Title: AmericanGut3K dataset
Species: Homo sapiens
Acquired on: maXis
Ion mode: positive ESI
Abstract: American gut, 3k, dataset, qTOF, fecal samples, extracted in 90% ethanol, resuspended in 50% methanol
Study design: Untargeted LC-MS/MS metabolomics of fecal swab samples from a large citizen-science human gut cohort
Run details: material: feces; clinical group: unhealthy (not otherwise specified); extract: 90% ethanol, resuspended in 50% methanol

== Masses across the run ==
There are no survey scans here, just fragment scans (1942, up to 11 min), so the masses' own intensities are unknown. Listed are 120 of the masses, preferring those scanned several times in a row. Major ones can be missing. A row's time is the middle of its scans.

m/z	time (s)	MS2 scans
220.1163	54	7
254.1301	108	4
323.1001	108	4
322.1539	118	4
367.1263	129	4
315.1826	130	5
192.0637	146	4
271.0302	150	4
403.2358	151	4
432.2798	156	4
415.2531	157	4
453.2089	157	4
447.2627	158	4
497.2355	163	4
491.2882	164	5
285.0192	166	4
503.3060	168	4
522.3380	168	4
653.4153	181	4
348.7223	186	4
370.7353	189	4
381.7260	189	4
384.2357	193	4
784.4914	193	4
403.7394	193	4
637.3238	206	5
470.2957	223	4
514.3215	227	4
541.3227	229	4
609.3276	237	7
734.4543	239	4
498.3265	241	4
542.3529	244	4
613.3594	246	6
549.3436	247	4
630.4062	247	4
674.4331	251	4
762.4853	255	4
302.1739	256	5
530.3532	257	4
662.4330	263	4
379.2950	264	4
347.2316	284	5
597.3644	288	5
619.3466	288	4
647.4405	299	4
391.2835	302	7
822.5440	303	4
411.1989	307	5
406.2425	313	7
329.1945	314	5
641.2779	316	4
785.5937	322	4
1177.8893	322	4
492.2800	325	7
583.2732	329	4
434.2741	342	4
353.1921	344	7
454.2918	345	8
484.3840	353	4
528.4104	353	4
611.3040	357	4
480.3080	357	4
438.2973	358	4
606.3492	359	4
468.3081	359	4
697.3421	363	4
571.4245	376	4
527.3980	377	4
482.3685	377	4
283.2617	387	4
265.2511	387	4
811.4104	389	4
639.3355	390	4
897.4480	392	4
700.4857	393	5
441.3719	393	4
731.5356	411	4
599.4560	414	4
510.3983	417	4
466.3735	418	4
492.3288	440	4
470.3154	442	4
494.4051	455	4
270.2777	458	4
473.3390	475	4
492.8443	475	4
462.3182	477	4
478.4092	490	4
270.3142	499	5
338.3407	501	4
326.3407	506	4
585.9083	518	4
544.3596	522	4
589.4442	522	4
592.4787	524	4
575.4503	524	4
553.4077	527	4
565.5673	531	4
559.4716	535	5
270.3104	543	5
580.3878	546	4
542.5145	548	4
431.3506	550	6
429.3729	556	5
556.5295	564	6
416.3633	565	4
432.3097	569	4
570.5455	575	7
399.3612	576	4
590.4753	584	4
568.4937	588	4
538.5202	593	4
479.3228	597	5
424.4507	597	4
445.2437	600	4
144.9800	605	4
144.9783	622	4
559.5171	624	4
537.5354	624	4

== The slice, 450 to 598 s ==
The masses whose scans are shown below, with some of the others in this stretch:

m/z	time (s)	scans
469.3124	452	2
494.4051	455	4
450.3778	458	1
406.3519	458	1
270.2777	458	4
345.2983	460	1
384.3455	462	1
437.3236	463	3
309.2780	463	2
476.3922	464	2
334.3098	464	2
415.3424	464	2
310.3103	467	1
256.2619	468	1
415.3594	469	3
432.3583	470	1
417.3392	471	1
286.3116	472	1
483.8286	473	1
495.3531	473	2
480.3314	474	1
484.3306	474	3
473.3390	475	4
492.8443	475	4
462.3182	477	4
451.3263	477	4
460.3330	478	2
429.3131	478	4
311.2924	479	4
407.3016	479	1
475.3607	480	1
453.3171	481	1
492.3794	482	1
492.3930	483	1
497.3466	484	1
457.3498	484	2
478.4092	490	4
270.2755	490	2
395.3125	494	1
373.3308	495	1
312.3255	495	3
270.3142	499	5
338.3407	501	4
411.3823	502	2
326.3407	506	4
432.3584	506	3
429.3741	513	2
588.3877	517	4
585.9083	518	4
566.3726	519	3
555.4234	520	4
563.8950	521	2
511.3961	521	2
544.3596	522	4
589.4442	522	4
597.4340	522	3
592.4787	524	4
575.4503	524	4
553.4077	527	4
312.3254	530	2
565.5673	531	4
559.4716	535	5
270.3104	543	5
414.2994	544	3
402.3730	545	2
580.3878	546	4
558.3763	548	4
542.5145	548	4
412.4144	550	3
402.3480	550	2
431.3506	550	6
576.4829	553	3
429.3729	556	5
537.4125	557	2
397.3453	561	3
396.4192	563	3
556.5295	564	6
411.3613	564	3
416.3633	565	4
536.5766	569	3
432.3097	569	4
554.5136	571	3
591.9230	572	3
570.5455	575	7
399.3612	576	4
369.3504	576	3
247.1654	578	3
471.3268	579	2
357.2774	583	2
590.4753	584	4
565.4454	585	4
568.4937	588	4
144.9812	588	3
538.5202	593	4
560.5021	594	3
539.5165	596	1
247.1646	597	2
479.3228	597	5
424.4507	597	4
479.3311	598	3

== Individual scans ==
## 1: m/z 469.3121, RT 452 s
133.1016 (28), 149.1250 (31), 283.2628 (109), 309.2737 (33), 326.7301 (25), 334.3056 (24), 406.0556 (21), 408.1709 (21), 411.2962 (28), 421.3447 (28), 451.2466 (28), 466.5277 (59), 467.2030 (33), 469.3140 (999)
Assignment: Tentative composition C24H46NaO7+. This ion alone may not settle the call.

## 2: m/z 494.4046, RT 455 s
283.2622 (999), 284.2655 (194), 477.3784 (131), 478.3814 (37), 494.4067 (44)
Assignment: Composition C26H56NO7+; not identified further. Some main peaks are unassigned, so the spectrum may be mixed.

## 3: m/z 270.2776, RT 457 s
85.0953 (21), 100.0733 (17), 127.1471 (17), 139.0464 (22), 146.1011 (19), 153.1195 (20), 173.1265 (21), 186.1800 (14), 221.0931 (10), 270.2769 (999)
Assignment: Tentative composition C17H36NO+. A better scan would help confirm this.

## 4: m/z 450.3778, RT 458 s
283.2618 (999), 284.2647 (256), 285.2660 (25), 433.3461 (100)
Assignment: Composition C24H52NO6+; not identified further. Some main peaks are unassigned, so the spectrum may be mixed.

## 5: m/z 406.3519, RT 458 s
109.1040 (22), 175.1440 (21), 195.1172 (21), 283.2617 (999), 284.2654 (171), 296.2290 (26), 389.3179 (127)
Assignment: Tentative composition C22H48NO5+. A better scan would help confirm this. Some main peaks are unassigned, so the spectrum may be mixed.

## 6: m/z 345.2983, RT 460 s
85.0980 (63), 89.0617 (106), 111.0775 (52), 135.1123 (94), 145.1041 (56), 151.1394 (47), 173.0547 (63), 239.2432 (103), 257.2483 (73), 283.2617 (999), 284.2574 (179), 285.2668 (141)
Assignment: Tentatively 2-(2-hydroxyethoxy)ethyl hexadecanoate, CCCCCCCCCCCCCCCC(=O)OCCOCCO or a related isomer (C20H40O4, [M+H]+). Likely class: Fatty Acyls. A better scan would help confirm this.
Fragment ions: 283.2617 C18H35O2+ (loss of C2H6O2); 257.2483 C16H33O2+ (loss of C4H8O2)

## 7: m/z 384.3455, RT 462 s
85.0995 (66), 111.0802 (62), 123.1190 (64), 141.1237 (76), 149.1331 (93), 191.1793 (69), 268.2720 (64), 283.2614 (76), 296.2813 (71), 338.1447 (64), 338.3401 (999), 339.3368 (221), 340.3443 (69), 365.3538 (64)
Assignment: Tentative composition C23H46NO3+.
Fragment ions: 338.3401 C22H44NO+ (loss of CH2O2); 283.2614 C18H35O2+; 191.1793 C14H23+; 149.1331 C11H17+; 111.0802 C7H11O+

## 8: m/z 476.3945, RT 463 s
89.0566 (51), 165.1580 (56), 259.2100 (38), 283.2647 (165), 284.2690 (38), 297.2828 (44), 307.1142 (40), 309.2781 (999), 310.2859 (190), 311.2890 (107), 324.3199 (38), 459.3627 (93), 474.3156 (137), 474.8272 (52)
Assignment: Composition C26H54NO6+; not identified further. Some main peaks are unassigned, so the spectrum may be mixed.

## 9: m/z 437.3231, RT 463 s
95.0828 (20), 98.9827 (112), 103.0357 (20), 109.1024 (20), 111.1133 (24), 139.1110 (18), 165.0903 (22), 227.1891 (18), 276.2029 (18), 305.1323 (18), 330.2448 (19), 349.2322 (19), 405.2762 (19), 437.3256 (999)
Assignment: Composition C24H46NaO5+; not identified further. This ion alone may not settle the call.

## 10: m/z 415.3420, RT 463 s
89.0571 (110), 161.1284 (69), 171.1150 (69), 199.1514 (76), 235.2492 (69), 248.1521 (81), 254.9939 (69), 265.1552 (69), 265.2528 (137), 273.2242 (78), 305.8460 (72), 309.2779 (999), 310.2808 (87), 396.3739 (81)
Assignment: Tentatively 2-[2-(2-hydroxyethoxy)ethoxy]ethyl (Z)-octadec-9-enoate, CCCCCCCCC=CCCCCCCCC(=O)OCCOCCOCCO or a related isomer (C24H46O5, [M+H]+). Likely class: Fatty Acyls.
Fragment ions: 309.2779 C20H37O2+; 265.2528 C18H33O+

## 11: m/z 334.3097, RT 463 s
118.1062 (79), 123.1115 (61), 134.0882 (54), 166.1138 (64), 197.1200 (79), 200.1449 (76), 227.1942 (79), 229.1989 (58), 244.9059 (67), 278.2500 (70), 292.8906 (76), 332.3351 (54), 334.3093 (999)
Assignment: Composition C22H40NO+; not identified further. A better scan would help confirm this.

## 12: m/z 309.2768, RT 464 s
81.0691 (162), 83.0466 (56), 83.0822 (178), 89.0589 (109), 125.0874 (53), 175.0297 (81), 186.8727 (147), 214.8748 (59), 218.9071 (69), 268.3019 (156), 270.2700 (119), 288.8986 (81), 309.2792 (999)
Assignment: Tentative composition C20H37O2+. A better scan would help confirm this.

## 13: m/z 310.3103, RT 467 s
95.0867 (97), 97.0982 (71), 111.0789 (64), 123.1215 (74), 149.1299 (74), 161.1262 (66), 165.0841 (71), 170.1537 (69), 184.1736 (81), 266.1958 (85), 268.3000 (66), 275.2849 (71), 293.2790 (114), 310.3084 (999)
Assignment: Ion C20H40NO+, likely [M+H]+ of C20H39NO; structure open.

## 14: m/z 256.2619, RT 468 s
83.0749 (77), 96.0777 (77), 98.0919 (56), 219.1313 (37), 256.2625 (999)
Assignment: Tentative composition C16H34NO+. A better scan would help confirm this.

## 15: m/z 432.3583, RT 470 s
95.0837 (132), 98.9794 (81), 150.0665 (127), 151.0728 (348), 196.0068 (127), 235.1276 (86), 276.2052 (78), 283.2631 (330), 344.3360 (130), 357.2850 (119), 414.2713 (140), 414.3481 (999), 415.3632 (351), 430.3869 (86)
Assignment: Tentative composition C26H46N3O2+.
Fragment ions: 414.3481 C26H44N3O+ (loss of H2O); 283.2631 C18H35O2+; 276.2052 C16H26N3O+; 151.0728 C7H9N3O+•; 150.0665 C7H8N3O+

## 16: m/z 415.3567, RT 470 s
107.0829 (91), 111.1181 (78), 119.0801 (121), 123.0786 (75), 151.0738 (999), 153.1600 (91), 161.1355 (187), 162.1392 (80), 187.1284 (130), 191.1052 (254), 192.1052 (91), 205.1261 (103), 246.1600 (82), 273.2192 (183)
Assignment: Tentative composition C28H47O2+. Some main peaks are unassigned, so the spectrum may be mixed.

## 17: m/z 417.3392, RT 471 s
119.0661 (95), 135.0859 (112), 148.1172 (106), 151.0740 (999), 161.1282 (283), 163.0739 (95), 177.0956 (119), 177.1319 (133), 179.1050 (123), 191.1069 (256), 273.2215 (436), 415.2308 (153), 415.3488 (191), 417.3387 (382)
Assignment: Composition C27H45O3+; not identified further. A better scan would help confirm this.
Ranked candidates for C27H44O3 [M+H]+: Tigogenin, CC1CCC2(OC1)OC1CC3C4CCC5CC(O)CCC5(C)C4CCC3(C)C1C2C (0.20); CC1CCC2(OC1)OC1CC3C4CCC5CCC(O)CC5(C)C4CCC3(C)C1C2C (0.10); CC1=C(CCC(C)CO)OC2CC3C4CCC5CC(O)CCC5(C)C4CCC3(C)C12 (0.07); CC1CCC2(OC1)OC1CC3C4CCC5CCCCC5(C)C4CC(O)C3(C)C1C2C (0.06); CC(C)=CC1OC2CC3C4CCC5CC(O)CCC5(C)C4CCC3(C)C2C(C)C1O (0.04); not listed (0.53)
Fragment ions: 417.3387 C27H45O3+ (precursor); 273.2215 C19H29O+; 191.1069 C12H15O2+; 151.0740 C9H11O2+

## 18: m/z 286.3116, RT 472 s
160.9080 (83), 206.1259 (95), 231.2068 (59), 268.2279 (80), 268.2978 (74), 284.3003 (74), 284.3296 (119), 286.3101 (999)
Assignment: Tentative composition C18H40NO+. A better scan would help confirm this.

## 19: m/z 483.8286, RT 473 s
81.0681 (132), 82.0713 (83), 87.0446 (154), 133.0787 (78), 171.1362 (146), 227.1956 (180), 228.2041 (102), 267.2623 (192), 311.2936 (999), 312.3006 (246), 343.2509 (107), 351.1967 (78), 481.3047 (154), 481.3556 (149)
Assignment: Fragments with one fitting formula: 87.0446 C4H7O2+. No confident formula. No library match.

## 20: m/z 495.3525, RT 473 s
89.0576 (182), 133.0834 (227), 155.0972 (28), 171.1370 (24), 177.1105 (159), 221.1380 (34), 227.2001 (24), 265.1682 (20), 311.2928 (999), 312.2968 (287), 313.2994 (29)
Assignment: Tentative composition C24H52N2O6P+. A better scan would help confirm this.
Fragment ions: 311.2928 C20H39O2+

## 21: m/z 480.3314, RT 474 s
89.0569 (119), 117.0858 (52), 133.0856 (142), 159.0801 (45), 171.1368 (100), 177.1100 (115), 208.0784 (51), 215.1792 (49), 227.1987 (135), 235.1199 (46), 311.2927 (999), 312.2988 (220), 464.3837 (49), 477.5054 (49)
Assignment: Tentative composition C27H46NO6+.
Fragment ions: 311.2927 C20H39O2+; 227.1987 C14H27O2+; 215.1792 C16H23+; 171.1368 C10H19O2+; 159.0801 C11H11O+

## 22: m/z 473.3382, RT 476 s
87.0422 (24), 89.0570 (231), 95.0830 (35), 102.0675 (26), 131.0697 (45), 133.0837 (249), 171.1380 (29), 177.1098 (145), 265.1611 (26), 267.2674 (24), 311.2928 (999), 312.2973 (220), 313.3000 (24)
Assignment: Tentative composition C28H45N2O4+. A better scan would help confirm this.
Fragment ions: 311.2928 C20H39O2+; 131.0697 C6H11O3+

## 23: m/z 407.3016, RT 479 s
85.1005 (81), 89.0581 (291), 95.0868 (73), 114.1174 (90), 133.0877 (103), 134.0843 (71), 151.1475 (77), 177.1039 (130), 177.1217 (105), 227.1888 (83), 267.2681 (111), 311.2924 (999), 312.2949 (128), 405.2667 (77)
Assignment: Tentative composition C21H43O7+. A better scan would help confirm this.
Fragment ions: 311.2924 C20H39O2+ (loss of CH4O5); 267.2681 C18H35O+; 151.1475 C11H19+; 85.1005 C6H13+

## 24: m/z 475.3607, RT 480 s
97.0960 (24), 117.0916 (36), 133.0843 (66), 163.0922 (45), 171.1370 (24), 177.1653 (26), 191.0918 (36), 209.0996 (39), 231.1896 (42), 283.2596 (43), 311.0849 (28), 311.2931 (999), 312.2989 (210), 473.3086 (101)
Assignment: Tentatively 2-[2-[2-(2-octadecanoyloxyethoxy)ethoxy]ethoxy]acetic acid, CCCCCCCCCCCCCCCCCC(=O)OCCOCCOCCOCC(=O)O or a related isomer (C26H50O7, [M+H]+).
Fragment ions: 311.2931 C20H39O2+

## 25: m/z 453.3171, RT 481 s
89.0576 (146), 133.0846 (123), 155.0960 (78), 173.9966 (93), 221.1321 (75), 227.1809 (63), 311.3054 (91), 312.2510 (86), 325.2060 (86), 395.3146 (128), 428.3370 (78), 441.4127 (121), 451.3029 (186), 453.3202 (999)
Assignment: Tentative composition C24H46NaO6+. A better scan would help confirm this.

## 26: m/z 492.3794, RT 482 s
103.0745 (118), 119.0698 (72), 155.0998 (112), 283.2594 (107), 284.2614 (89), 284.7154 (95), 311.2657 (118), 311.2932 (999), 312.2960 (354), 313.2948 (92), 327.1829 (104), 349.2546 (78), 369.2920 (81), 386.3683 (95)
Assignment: Fragments with one fitting formula: 119.0698 C5H11O3+. No confident formula. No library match.

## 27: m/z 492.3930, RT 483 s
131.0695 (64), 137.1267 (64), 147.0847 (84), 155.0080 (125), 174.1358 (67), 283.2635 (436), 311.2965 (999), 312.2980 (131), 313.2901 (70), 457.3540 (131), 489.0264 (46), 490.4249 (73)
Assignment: Tentative composition C26H54NO7+. A better scan would help confirm this.

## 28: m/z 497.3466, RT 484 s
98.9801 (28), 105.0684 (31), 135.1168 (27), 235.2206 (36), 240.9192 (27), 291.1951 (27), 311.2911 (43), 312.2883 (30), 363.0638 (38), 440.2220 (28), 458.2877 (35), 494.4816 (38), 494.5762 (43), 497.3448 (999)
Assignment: Tentative composition C28H49O7+. A better scan would help confirm this.

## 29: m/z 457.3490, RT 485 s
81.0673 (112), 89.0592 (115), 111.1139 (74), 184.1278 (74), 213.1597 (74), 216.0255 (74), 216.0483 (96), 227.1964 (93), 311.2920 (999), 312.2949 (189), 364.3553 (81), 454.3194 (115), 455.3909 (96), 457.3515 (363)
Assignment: Tentative composition C26H49O6+. A better scan would help confirm this.
Fragment ions: 457.3515 C26H49O6+ (precursor); 311.2920 C20H39O2+

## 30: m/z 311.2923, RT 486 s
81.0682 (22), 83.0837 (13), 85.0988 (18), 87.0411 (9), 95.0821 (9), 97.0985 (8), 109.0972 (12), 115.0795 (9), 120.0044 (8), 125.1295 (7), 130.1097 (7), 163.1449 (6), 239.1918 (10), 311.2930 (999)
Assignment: Tentative composition C20H39O2+. A better scan would help confirm this.

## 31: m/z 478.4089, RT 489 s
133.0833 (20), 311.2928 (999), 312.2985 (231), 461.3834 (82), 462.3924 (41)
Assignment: Composition C26H56NO6+; not identified further. Some main peaks are unassigned, so the spectrum may be mixed.

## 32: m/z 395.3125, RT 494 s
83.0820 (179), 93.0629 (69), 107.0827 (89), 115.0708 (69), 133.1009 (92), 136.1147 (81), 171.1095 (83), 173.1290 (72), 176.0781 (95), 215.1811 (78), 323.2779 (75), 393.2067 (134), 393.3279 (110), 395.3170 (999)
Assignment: Tentative composition C24H43O4+. A better scan would help confirm this.

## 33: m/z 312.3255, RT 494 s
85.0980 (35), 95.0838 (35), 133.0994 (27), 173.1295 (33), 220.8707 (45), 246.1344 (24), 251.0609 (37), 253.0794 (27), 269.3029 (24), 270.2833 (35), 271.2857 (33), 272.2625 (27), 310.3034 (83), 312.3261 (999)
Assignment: Composition C20H42NO+; not identified further. A better scan would help confirm this.

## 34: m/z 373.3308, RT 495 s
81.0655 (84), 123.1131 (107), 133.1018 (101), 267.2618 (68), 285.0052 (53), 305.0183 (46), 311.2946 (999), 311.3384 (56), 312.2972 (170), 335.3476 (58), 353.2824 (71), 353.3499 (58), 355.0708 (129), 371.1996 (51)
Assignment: Ion C22H45O4+, likely [M+H]+ of C22H44O4; structure open. A better scan would help confirm this.
Ranked candidates for C22H44O4 [M+H]+: 2-(2-hydroxyethoxy)ethyl octadecanoate, CCCCCCCCCCCCCCCCCC(=O)OCCOCCO (0.31); 2-(2-hydroxyethoxy)ethyl 16-methylheptadecanoate, CC(C)CCCCCCCCCCCCCCC(=O)OCCOCCO (0.15); 2-(2-hydroxyethoxy)ethyl 2-octyldecanoate, CCCCCCCCC(CCCCCCCC)C(=O)OCCOCCO (0.04); not listed (0.50)
Fragment ions: 311.2946 C20H39O2+ (loss of C2H6O2); 133.1018 C10H13+

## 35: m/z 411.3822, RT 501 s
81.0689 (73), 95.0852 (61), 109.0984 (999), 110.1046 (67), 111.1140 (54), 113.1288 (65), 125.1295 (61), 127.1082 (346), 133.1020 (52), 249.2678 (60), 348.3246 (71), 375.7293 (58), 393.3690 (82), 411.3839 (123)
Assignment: Composition C26H51O3+; not identified further. A better scan would help confirm this. Some main peaks are unassigned, so the spectrum may be mixed.

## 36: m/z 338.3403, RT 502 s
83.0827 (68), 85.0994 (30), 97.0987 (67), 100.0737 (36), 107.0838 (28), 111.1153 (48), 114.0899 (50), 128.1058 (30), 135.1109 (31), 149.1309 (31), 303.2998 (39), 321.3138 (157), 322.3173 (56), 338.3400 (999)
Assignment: Composition C22H44NO+; not identified further. A better scan would help confirm this.

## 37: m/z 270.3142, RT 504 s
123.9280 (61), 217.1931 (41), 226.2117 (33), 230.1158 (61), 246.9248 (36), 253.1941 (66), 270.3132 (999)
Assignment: Tentative composition C18H40N+. A better scan would help confirm this.

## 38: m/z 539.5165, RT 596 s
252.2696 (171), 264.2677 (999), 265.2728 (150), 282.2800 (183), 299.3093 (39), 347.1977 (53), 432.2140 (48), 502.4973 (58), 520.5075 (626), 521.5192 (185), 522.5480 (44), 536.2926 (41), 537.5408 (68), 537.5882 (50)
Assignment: A weak lead: Cer 33:2;O2, C33H63NO3, [M+NH4]+.
Fragment ions: 282.2800 C18H36NO+; 264.2677 C18H34N+; 252.2696 C17H34N+

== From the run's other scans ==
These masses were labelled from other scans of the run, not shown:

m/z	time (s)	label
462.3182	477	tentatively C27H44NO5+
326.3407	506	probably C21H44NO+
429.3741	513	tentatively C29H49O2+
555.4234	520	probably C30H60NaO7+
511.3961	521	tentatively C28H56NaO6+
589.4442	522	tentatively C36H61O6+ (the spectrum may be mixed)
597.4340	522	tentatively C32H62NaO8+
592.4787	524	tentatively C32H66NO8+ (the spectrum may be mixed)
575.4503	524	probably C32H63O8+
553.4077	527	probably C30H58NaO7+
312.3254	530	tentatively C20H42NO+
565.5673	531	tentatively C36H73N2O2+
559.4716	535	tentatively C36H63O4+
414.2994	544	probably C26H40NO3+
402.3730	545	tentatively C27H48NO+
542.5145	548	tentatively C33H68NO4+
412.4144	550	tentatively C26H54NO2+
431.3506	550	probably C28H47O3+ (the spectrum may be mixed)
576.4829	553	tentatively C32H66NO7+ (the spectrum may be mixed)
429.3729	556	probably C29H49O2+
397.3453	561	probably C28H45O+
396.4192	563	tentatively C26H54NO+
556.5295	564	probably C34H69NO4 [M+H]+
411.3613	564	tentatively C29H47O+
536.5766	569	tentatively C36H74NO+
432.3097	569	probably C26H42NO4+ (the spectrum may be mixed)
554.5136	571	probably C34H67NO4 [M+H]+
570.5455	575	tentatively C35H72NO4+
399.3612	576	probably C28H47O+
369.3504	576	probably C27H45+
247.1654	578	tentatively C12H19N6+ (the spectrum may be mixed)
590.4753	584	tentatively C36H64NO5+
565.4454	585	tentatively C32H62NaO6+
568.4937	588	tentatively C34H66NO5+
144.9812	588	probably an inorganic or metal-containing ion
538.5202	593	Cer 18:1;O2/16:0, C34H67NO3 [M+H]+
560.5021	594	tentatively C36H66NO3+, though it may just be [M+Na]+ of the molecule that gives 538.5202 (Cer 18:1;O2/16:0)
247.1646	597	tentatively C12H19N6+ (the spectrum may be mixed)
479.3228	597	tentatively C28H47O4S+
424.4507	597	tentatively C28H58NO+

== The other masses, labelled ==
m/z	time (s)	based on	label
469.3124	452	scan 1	tentatively C24H46NaO7+
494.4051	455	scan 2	probably C26H56NO7+ (the spectrum may be mixed)
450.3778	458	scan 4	probably C24H52NO6+ (the spectrum may be mixed)
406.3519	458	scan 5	tentatively C22H48NO5+ (the spectrum may be mixed)
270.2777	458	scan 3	tentatively C17H36NO+
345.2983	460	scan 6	tentatively 2-(2-hydroxyethoxy)ethyl hexadecanoate or an isomer, C20H40O4 [M+H]+, usually a lab contaminant
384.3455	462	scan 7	tentatively C23H46NO3+
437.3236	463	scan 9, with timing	probably [M+Na]+ of the molecule that gives 415.3424 (C24H46O5), usually a lab contaminant
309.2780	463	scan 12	tentatively C20H37O2+
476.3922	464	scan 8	probably C26H54NO6+ (the spectrum may be mixed)
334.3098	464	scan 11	probably C22H40NO+
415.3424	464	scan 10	tentatively 2-[2-(2-hydroxyethoxy)ethoxy]ethyl (Z)-octadec-9-enoate or an isomer, C24H46O5 [M+H]+, usually a lab contaminant
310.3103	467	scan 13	probably C20H39NO [M+H]+
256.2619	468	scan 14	tentatively C16H34NO+
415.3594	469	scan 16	tentatively C28H47O2+ (the spectrum may be mixed)
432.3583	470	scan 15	tentatively C26H46N3O2+
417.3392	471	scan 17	probably C27H45O3+
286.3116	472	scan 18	tentatively C18H40NO+
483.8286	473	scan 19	unknown
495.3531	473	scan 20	tentatively C24H52N2O6P+
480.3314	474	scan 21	tentatively C27H46NO6+
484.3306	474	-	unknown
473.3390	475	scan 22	tentatively C28H45N2O4+
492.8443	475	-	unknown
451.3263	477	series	probably an ethoxylated polymer, one of a series with steps of C2H4O
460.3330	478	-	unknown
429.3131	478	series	probably an ethoxylated polymer, one of a series with steps of C2H4O
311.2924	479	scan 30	tentatively C20H39O2+
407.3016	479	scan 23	tentatively C21H43O7+, in a PEG-type series, so probably a contaminant
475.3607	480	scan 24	tentatively 2-[2-[2-(2-octadecanoyloxyethoxy)ethoxy]ethoxy]acetic acid or an isomer, C26H50O7 [M+H]+, usually a lab contaminant
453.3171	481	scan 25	tentatively C24H46NaO6+
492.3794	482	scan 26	unknown
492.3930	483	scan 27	tentatively C26H54NO7+
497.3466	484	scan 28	tentatively C28H49O7+
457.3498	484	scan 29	tentatively C26H49O6+
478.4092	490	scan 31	probably C26H56NO6+ (the spectrum may be mixed)
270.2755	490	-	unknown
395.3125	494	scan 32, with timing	tentatively C24H43O4+, though it may just be [M+Na]+ of the molecule that gives 373.3308 (C22H44O4)
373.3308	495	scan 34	probably C22H44O4 [M+H]+
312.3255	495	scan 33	probably C20H42NO+
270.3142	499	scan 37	tentatively C18H40N+
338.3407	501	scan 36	probably C22H44NO+
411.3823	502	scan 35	probably C26H51O3+ (the spectrum may be mixed)
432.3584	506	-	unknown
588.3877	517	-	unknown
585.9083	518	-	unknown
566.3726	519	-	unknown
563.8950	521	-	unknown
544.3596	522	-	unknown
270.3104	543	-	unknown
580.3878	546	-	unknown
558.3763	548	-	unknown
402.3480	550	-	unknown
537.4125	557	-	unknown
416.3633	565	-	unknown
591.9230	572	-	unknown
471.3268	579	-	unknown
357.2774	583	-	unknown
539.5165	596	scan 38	tentatively Cer 33:2;O2, C33H63NO3 [M+NH4]+
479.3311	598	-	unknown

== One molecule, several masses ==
- At 464 s, 2 masses probably come from one molecule, tentatively 2-[2-(2-hydroxyethoxy)ethoxy]ethyl (Z)-octadec-9-enoate or an isomer (C24H46O5), usually a lab contaminant: 415.3424 [M+H]+ and 437.3236 [M+Na]+.